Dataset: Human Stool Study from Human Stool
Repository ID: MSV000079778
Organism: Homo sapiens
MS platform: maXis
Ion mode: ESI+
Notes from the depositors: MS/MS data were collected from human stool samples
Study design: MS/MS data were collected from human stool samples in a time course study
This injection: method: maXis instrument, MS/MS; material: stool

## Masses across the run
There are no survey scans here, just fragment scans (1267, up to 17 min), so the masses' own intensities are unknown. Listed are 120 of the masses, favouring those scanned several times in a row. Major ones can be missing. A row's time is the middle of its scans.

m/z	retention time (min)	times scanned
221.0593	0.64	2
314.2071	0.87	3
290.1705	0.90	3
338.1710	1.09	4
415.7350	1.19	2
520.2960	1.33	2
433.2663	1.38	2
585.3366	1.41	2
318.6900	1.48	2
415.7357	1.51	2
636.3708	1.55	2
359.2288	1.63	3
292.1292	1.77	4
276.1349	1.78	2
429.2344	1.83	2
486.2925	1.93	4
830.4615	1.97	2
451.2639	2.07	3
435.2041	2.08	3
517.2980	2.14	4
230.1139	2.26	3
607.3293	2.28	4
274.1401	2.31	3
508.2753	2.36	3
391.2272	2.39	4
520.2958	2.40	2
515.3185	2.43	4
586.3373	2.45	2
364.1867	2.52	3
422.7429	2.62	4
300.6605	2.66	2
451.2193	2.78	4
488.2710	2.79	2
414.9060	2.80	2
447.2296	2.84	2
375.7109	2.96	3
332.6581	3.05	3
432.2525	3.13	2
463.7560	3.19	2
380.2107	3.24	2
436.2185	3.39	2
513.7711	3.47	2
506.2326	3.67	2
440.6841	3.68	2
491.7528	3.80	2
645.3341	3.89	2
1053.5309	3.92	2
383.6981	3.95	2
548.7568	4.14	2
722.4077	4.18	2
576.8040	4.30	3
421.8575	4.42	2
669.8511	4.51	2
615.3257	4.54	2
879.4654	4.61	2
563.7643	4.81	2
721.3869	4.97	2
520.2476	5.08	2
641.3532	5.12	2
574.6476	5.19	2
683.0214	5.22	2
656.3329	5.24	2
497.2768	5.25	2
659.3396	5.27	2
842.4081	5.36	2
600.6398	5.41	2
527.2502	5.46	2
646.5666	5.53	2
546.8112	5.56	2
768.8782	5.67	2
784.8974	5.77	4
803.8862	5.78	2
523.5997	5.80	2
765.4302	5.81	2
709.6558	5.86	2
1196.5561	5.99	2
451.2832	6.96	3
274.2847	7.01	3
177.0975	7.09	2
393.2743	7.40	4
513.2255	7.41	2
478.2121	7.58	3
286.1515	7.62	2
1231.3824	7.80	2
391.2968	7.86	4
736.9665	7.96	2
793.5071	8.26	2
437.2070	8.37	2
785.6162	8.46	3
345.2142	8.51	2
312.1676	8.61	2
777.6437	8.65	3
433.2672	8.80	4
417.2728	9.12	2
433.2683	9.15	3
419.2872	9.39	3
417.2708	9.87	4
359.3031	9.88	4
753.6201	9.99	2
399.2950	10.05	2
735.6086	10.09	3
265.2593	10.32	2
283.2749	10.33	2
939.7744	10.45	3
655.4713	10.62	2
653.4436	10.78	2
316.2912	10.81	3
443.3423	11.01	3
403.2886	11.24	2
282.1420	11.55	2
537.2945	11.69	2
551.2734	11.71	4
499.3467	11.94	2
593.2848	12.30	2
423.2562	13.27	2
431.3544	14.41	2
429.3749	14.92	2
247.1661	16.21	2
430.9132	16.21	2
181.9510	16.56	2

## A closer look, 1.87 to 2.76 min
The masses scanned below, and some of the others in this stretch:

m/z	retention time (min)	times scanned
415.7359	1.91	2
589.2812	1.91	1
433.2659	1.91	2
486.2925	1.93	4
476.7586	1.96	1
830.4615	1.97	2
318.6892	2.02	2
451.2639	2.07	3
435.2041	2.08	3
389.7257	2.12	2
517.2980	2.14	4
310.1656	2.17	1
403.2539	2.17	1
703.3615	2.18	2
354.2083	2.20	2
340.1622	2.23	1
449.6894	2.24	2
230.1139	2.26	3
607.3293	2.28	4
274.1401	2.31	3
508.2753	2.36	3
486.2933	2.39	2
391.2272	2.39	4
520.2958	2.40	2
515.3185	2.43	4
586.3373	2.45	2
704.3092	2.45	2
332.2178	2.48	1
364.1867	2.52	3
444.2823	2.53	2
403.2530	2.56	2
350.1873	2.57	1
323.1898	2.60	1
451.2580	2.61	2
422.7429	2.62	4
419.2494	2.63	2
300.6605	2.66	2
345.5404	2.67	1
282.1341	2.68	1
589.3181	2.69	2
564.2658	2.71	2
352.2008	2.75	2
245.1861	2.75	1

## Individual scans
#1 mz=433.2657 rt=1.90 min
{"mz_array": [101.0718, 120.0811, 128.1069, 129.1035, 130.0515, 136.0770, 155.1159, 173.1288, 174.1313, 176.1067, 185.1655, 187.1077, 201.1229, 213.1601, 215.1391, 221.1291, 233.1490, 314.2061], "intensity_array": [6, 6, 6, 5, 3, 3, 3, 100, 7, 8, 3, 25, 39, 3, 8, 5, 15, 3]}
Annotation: C19H37N4O7+; most likely C19H36N4O7 as [M+H]+. No structure assigned. Estimated probability 0.98.
Peaks:
  101.0718: C4H9N2O+
  128.1069: C7H14NO+
  173.1288: C8H17N2O2+
  176.1067: C11H14NO+
  187.1077: C8H15N2O3+
  201.1229: C9H17N2O3+
  215.1391: C10H19N2O3+
  221.1291: C12H17N2O2+
  233.1490: C10H21N2O4+

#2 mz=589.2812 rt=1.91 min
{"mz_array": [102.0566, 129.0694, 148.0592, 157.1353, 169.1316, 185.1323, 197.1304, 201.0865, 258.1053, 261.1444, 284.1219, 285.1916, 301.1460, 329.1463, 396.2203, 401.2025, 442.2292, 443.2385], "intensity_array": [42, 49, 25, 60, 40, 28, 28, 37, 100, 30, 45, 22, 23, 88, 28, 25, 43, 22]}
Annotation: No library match. No formula scored well. Small ions: 157.1353 C8H17N2O+, 102.0566 C4H8NO2+.

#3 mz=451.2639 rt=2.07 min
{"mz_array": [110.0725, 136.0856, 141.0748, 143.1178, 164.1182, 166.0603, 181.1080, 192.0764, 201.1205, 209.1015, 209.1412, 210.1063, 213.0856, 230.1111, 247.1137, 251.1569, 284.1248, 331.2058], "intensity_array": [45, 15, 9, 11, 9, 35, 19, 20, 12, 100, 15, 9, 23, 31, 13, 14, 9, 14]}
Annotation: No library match. No formula scored well.

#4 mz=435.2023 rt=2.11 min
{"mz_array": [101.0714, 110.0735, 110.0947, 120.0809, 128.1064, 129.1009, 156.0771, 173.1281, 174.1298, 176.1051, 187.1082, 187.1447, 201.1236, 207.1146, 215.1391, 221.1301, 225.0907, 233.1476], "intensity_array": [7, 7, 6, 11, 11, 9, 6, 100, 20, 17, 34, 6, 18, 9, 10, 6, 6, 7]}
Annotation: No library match. Tentative formulas, best first: C24H27N4O4+ 0.12. Small ions: 101.0714 C4H9N2O+.

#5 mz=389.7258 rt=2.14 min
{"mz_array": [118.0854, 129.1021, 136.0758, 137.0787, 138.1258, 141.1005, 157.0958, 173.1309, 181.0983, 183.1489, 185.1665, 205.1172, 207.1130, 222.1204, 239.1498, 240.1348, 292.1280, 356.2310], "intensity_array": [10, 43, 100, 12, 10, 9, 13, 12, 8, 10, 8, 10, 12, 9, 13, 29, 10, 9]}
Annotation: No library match. No formula scored well. Small ions: 118.0854 C5H12NO2+.

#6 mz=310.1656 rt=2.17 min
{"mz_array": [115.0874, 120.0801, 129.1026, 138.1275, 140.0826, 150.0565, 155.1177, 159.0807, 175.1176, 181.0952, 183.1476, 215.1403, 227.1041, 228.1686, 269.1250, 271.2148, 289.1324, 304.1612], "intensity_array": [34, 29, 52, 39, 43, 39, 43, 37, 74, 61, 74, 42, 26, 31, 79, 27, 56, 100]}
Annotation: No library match. No formula scored well. Small ions: 115.0874 C5H11N2O+.

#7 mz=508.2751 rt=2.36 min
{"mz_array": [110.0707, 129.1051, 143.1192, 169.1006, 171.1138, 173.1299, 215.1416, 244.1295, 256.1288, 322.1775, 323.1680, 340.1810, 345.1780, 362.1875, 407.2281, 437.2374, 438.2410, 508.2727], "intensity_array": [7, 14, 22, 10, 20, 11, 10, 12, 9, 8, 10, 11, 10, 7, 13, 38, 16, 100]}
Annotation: C22H39N5NaO7+; most likely C22H39N5O7 as [M+Na]+. No structure assigned. Estimated probability 0.92. Class: Polypeptides. Another ion of the same compound would help confirm this.
Peaks:
  143.1192: C7H15N2O+
  508.2727: precursor

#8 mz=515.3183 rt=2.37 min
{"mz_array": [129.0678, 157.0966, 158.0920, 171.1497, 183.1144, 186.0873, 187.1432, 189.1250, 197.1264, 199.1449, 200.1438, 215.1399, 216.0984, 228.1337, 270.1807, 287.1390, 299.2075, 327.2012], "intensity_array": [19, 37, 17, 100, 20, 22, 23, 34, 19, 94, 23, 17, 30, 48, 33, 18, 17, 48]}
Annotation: C23H43N6O7+; most likely C23H42N6O7 as [M+H]+. No structure assigned. Estimated probability 0.88.
Peaks:
  157.0966: C7H13N2O2+
  158.0920: C6H12N3O2+
  171.1497: C9H19N2O+
  183.1144: C9H15N2O2+
  186.0873: C7H12N3O3+
  187.1432: C9H19N2O2+
  189.1250: C8H17N2O3+
  199.1449: C10H19N2O2+
  200.1438: C14H18N+
  215.1399: C10H19N2O3+
  216.0984: C8H14N3O4+
  228.1337: C10H18N3O3+
  270.1807: C13H24N3O3+
  299.2075: C14H27N4O3+
Ranked candidates for C23H42N6O7 [M+H]+:
  CC(NC(=O)C(NC(=O)CNC(=O)C(C)NC(=O)C(NC(=O)C(N)C(C)C)C(C)C)C(C)C)C(=O)O (in silico), p=0.17
  other, p=0.83

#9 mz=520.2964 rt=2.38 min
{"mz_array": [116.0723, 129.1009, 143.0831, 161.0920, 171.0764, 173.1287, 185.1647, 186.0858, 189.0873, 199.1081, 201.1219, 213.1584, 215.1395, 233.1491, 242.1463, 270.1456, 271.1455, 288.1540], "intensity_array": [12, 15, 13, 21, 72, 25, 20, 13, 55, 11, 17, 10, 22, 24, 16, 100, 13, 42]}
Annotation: Tentatively Seryl-Threonyl-Valyl-Leucyl-Threonine, CC(C)CC(NC(=O)C(NC(=O)C(NC(=O)C(N)CO)C(C)O)C(C)C)C(=O)NC(C(=O)O)C(C)O or a related isomer (C22H41N5O9, [M+H]+). Estimated probability 0.50.
Peaks:
  116.0723: C5H10NO2+
  143.0831: C6H11N2O2+
  161.0920: C6H13N2O3+
  171.0764: C7H11N2O3+
  173.1287: C8H17N2O2+
  185.1647: C10H21N2O+
  186.0858: C7H12N3O3+
  189.0873: C7H13N2O4+
  199.1081: C9H15N2O3+
  215.1395: C10H19N2O3+
  233.1491: C10H21N2O4+
  242.1463: C6H20N5O5+
  270.1456: C12H20N3O4+
Ranked candidates for C22H41N5O9 [M+H]+:
  Seryl-Threonyl-Valyl-Leucyl-Threonine, CC(C)CC(NC(=O)C(NC(=O)C(NC(=O)C(N)CO)C(C)O)C(C)C)C(=O)NC(C(=O)O)C(C)O, p=0.17
  other, p=0.83

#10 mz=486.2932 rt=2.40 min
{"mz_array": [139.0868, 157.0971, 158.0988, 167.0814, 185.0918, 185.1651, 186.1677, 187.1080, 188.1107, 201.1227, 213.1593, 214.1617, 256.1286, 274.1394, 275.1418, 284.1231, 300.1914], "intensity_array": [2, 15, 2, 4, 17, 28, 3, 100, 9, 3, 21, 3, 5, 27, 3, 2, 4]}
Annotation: Comes out with scan 7, and the two masses fit one molecule, C22H39N5O7, as [M+Na]+ there and [M+H]+ here. That would make the ion C22H40N5O7+.
Peaks:
  157.0971: C7H13N2O2+
  167.0814: C8H11N2O2+
  185.0918: C8H13N2O3+
  185.1651: C10H21N2O+
  187.1080: C8H15N2O3+
  213.1593: C11H21N2O2+
  256.1286: C11H18N3O4+
  274.1394: C11H20N3O5+

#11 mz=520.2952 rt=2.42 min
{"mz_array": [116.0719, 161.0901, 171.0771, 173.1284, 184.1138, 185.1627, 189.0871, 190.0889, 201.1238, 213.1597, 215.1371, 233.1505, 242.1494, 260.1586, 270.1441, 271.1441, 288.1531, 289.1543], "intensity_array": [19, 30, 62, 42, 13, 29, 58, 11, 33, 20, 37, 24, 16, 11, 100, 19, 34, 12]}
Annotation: Tentatively Seryl-Threonyl-Valyl-Leucyl-Threonine, CC(C)CC(NC(=O)C(NC(=O)C(NC(=O)C(N)CO)C(C)O)C(C)C)C(=O)NC(C(=O)O)C(C)O or a related isomer (C22H41N5O9, [M+H]+). Estimated probability 0.50.
Peaks:
  116.0719: C5H10NO2+
  171.0771: C7H11N2O3+
  173.1284: C8H17N2O2+
  184.1138: C13H14N+
  189.0871: C7H13N2O4+
  201.1238: C9H17N2O3+
  213.1597: C11H21N2O2+
  233.1505: C10H21N2O4+
  242.1494: C11H20N3O3+
  260.1586: C11H22N3O4+
  271.1441: C16H19N2O2+
Ranked candidates for C22H41N5O9 [M+H]+:
  Seryl-Threonyl-Valyl-Leucyl-Threonine, CC(C)CC(NC(=O)C(NC(=O)C(NC(=O)C(N)CO)C(C)O)C(C)C)C(=O)NC(C(=O)O)C(C)O, p=0.17
  other, p=0.83

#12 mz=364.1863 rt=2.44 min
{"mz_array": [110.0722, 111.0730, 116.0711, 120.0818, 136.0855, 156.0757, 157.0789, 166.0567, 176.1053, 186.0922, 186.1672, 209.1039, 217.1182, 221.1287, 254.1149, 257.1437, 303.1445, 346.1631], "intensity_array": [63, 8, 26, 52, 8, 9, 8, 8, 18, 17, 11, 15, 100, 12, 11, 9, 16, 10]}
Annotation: C18H26N3O5+; most likely C18H25N3O5 as [M+H]+. No structure assigned. This scan alone may not settle the call. Estimated probability 0.93.
Peaks:
  110.0722: C5H8N3+
  116.0711: C5H10NO2+
  136.0855: C7H10N3+
  156.0757: C6H10N3O2+
  176.1053: C11H14NO+
  186.0922: C12H12NO+
  217.1182: C9H17N2O4+
  221.1287: C12H17N2O2+
Ranked candidates for C18H25N3O5 [M+H]+:
  Phe-Pro-Thr, CC(O)C(NC(=O)C1CCCN1C(=O)C(N)Cc1ccccc1)C(=O)O, p=0.44
  Phe-Thr-Pro, CC(O)C(NC(=O)C(N)Cc1ccccc1)C(=O)N1CCCC1C(=O)O, p=0.03
  other, p=0.53

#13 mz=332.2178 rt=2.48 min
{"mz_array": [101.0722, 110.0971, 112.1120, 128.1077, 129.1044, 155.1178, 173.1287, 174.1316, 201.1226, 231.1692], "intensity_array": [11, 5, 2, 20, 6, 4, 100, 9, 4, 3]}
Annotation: C15H30N3O5+; most likely C15H29N3O5 as [M+H]+. No structure assigned. Estimated probability 0.98. Class: Carboxylic acids and derivatives.
Peaks:
  101.0722: C4H9N2O+
  110.0971: C7H12N+
  128.1077: C7H14NO+
  173.1287: C8H17N2O2+

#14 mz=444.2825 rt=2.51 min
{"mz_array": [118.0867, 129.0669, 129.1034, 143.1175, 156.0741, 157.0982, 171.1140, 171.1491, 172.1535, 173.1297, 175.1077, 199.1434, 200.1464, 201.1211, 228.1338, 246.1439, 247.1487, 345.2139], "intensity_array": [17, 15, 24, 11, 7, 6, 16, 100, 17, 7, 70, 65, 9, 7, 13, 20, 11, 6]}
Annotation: C20H38N5O6+; most likely C20H37N5O6 as [M+H]+. No structure assigned. Estimated probability 0.96.
Peaks:
  118.0867: C5H12NO2+
  129.0669: C5H9N2O2+
  143.1175: C7H15N2O+
  157.0982: C7H13N2O2+
  171.1140: C8H15N2O2+
  171.1491: C9H19N2O+
  173.1297: C8H17N2O2+
  175.1077: C7H15N2O3+
  199.1434: C10H19N2O2+
  228.1338: C10H18N3O3+
  246.1439: C10H20N3O4+
  345.2139: C15H29N4O5+ (loss of C5H9NO)
Ranked candidates for C20H37N5O6 [M+H]+:
  CC(NC(=O)C(NC(=O)C(N)C(C)C)C(C)C)C(=O)NCC(=O)NC(C(=O)O)C(C)C (in silico), p=0.19
  other, p=0.81

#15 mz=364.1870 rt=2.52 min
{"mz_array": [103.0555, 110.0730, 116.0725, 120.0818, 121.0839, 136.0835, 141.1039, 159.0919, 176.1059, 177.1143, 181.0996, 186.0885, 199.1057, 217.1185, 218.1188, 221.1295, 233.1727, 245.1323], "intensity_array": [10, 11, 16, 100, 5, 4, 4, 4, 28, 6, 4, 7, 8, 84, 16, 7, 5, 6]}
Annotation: C18H26N3O5+; most likely C18H25N3O5 as [M+H]+. No structure assigned. Estimated probability 0.90.
Peaks:
  103.0555: C8H7+
  116.0725: C5H10NO2+
  141.1039: C7H13N2O+
  159.0919: C10H11N2+
  176.1059: C11H14NO+
  181.0996: C14H13+
  186.0885: C7H12N3O3+
  199.1057: C9H15N2O3+
  217.1185: C9H17N2O4+
  218.1188: C13H16NO2+
  221.1295: C12H17N2O2+
Ranked candidates for C18H25N3O5 [M+H]+:
  Phe-Pro-Thr, CC(O)C(NC(=O)C1CCCN1C(=O)C(N)Cc1ccccc1)C(=O)O, p=0.49
  Phe-Thr-Pro, CC(O)C(NC(=O)C(N)Cc1ccccc1)C(=O)N1CCCC1C(=O)O, p=0.03
  other, p=0.48

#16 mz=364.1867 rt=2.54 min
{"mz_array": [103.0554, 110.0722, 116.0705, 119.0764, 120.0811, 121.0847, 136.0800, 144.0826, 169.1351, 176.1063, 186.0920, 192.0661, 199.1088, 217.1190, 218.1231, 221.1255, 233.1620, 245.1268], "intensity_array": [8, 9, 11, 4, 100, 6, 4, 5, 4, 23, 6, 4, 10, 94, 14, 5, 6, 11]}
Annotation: C18H26N3O5+; most likely C18H25N3O5 as [M+H]+. No structure assigned. Estimated probability 0.93.
Peaks:
  103.0554: C8H7+
  110.0722: C5H8N3+
  116.0705: C5H10NO2+
  144.0826: C10H10N+
  169.1351: C9H17N2O+
  176.1063: C11H14NO+
  186.0920: C12H12NO+
  192.0661: C10H10NO3+
  199.1088: C9H15N2O3+
  217.1190: C9H17N2O4+
  245.1268: C14H17N2O2+
Ranked candidates for C18H25N3O5 [M+H]+:
  Phe-Pro-Thr, CC(O)C(NC(=O)C1CCCN1C(=O)C(N)Cc1ccccc1)C(=O)O, p=0.49
  Phe-Thr-Pro, CC(O)C(NC(=O)C(N)Cc1ccccc1)C(=O)N1CCCC1C(=O)O, p=0.03
  other, p=0.48

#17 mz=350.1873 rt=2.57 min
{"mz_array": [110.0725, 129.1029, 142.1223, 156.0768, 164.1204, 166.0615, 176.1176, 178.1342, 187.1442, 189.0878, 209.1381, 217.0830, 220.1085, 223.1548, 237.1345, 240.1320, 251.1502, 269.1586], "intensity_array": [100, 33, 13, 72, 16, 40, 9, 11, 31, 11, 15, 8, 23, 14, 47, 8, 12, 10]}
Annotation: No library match. No formula scored well.

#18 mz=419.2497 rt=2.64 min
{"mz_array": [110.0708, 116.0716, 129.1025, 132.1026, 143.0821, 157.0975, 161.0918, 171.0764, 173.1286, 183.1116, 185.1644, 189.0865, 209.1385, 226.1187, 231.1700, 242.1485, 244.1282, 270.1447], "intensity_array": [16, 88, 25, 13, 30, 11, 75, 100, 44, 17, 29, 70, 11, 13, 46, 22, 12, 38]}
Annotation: Tentatively CC(C)CC(NC(=O)C(NC(=O)C(NC(=O)C(N)CO)C(C)O)C(C)C)C(=O)O or a related isomer (C18H34N4O7, [M+H]+). Estimated probability 0.51.
Peaks:
  110.0708: C5H8N3+
  116.0716: C5H10NO2+
  132.1026: C6H14NO2+
  143.0821: C6H11N2O2+
  157.0975: C7H13N2O2+
  161.0918: C6H13N2O3+
  171.0764: C7H11N2O3+
  173.1286: C8H17N2O2+
  183.1116: C9H15N2O2+
  185.1644: C10H21N2O+
  189.0865: C7H13N2O4+
  226.1187: C10H16N3O3+
  231.1700: C11H23N2O3+
  242.1485: C11H20N3O3+
  244.1282: C10H18N3O4+
  270.1447: C12H20N3O4+
Ranked candidates for C18H34N4O7 [M+H]+:
  CC(C)CC(NC(=O)C(NC(=O)C(NC(=O)C(N)CO)C(C)O)C(C)C)C(=O)O, p=0.22
  CCC(C)C(NC(=O)C(NC(=O)C(NC(=O)C(N)CO)C(C)O)C(C)C)C(=O)O (in silico), p=0.04
  other, p=0.74

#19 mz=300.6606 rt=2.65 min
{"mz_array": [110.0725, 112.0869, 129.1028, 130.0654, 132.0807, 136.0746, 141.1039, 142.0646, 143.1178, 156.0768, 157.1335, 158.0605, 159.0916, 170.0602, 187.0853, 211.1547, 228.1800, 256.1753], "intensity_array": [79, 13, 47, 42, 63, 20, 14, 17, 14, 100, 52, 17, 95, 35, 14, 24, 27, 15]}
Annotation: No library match. No formula scored well.

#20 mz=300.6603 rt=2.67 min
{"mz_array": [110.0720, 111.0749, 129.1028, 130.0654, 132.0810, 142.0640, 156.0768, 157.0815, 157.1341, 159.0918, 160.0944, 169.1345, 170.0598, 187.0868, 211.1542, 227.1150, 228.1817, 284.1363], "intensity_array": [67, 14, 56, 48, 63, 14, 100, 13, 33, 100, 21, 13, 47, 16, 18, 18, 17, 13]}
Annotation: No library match. No formula scored well.

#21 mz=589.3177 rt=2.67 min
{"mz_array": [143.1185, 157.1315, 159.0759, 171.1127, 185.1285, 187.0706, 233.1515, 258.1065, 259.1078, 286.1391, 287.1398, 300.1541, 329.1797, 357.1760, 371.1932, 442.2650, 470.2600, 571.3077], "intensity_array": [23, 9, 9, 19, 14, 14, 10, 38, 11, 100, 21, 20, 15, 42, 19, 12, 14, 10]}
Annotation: C25H45N6O10+; most likely C25H44N6O10 as [M+H]+. No structure assigned. Estimated probability 0.98. Class: Carboxylic acids and derivatives.
Peaks:
  143.1185: C7H15N2O+
  159.0759: C6H11N2O3+
  171.1127: C8H15N2O2+
  185.1285: C9H17N2O2+
  470.2600: C21H36N5O7+
  571.3077: C25H43N6O9+ (loss of H2O)

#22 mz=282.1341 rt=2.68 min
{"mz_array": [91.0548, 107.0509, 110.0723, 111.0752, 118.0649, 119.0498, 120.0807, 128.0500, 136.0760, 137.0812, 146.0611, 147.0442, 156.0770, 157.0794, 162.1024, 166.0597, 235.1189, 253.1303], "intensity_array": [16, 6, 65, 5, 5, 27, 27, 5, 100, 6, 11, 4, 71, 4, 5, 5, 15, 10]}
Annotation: Ion formula probably C14H20NO5+. Estimated probability 0.65.
Peaks:
  91.0548: C7H7+
  107.0509: C7H7O+
  118.0649: C8H8N+
  119.0498: C8H7O+
  128.0500: C9H6N+
  136.0760: C8H10NO+
  146.0611: C9H8NO+
  147.0442: C9H7O2+

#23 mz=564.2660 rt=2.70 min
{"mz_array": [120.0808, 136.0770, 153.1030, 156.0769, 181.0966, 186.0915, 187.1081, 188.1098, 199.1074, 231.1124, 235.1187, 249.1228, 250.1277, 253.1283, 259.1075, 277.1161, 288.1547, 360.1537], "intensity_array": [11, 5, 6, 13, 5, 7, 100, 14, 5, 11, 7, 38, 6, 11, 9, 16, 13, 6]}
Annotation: C26H38N5O9+; most likely C26H37N5O9 as [M+H]+. No structure assigned. Estimated probability 0.98.
Peaks:
  136.0770: C8H10NO+
  153.1030: C8H13N2O+
  156.0769: C6H10N3O2+
  181.0966: C9H13N2O2+
  186.0915: C12H12NO+
  187.1081: C8H15N2O3+
  199.1074: C9H15N2O3+
  231.1124: C13H15N2O2+
  249.1228: C13H17N2O3+
  259.1075: C14H15N2O3+
Ranked candidates for C26H37N5O9 [M+H]+:
  CC(NC(=O)C1CCCN1C(=O)C(NC(=O)C(Cc1ccccc1)NC(=O)C(N)CCC(=O)O)C(C)O)C(=O)O (in silico), p=0.20
  other, p=0.80

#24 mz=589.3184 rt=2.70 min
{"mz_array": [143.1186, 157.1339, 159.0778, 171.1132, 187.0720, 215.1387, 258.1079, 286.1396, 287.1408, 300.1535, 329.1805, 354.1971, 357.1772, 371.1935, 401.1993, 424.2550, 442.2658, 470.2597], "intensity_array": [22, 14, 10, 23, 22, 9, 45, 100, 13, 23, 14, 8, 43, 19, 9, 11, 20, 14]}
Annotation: C25H45N6O10+; most likely C25H44N6O10 as [M+H]+. No structure assigned. Estimated probability 0.98. Class: Carboxylic acids and derivatives.
Peaks:
  143.1186: C7H15N2O+
  157.1339: C8H17N2O+
  159.0778: C6H11N2O3+
  171.1132: C8H15N2O2+
  215.1387: C10H19N2O3+
  258.1079: C10H16N3O5+
  286.1396: C12H20N3O5+
  354.1971: C12H28N5O7+
  470.2597: C21H36N5O7+

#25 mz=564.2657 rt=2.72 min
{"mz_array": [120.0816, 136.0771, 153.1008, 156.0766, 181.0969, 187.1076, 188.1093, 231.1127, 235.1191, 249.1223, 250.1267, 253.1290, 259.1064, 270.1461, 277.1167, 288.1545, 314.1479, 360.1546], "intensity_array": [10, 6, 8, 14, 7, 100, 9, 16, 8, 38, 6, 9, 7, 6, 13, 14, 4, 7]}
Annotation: C26H38N5O9+; most likely C26H37N5O9 as [M+H]+. No structure assigned. Estimated probability 0.98.
Peaks:
  136.0771: C8H10NO+
  156.0766: C6H10N3O2+
  181.0969: C9H13N2O2+
  187.1076: C8H15N2O3+
  231.1127: C13H15N2O2+
Ranked candidates for C26H37N5O9 [M+H]+:
  CC(NC(=O)C1CCCN1C(=O)C(NC(=O)C(Cc1ccccc1)NC(=O)C(N)CCC(=O)O)C(C)O)C(=O)O (in silico), p=0.20
  other, p=0.80

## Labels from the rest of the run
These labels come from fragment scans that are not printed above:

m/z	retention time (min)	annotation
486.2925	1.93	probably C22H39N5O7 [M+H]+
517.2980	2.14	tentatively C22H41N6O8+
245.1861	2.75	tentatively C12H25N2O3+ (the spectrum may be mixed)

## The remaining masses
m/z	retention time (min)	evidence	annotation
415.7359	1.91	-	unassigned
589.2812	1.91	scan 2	unassigned
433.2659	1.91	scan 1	probably C19H36N4O7 [M+H]+
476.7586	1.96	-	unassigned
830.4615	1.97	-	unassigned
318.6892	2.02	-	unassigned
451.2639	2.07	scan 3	unassigned
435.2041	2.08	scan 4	unassigned
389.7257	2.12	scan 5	unassigned
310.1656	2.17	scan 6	unassigned
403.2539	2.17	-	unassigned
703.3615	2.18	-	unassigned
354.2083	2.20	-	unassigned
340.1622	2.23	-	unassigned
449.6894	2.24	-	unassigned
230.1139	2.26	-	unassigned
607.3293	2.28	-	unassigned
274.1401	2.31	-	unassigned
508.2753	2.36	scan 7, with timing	probably [M+Na]+ of the molecule that gives 486.2933 (C22H39N5O7)
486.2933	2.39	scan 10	probably C22H39N5O7 [M+H]+
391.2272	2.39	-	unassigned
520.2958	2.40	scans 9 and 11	tentatively Seryl-Threonyl-Valyl-Leucyl-Threonine or an isomer, C22H41N5O9 [M+H]+
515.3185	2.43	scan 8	probably C23H42N6O7 [M+H]+
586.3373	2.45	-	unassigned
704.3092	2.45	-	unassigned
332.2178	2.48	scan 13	probably C15H29N3O5 [M+H]+
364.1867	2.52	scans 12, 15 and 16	probably C18H25N3O5 [M+H]+
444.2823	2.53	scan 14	probably C20H37N5O6 [M+H]+
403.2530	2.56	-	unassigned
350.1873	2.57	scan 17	unassigned
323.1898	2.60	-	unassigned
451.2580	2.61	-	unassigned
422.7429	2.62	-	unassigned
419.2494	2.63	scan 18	tentatively CC(C)CC(NC(=O)C(NC(=O)C(NC(=O)C(N)CO)C(C)O)C(C)C)C(=O)O or an isomer, C18H34N4O7 [M+H]+
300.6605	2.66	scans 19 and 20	unassigned
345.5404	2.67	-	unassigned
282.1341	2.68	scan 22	tentatively C14H20NO5+
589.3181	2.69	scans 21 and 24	probably C25H44N6O10 [M+H]+
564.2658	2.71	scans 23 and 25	probably C26H37N5O9 [M+H]+
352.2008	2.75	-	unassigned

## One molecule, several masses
- At 2.39 min, 2 masses probably come from one molecule, C22H39N5O7: 486.2933 [M+H]+ and 508.2753 [M+Na]+.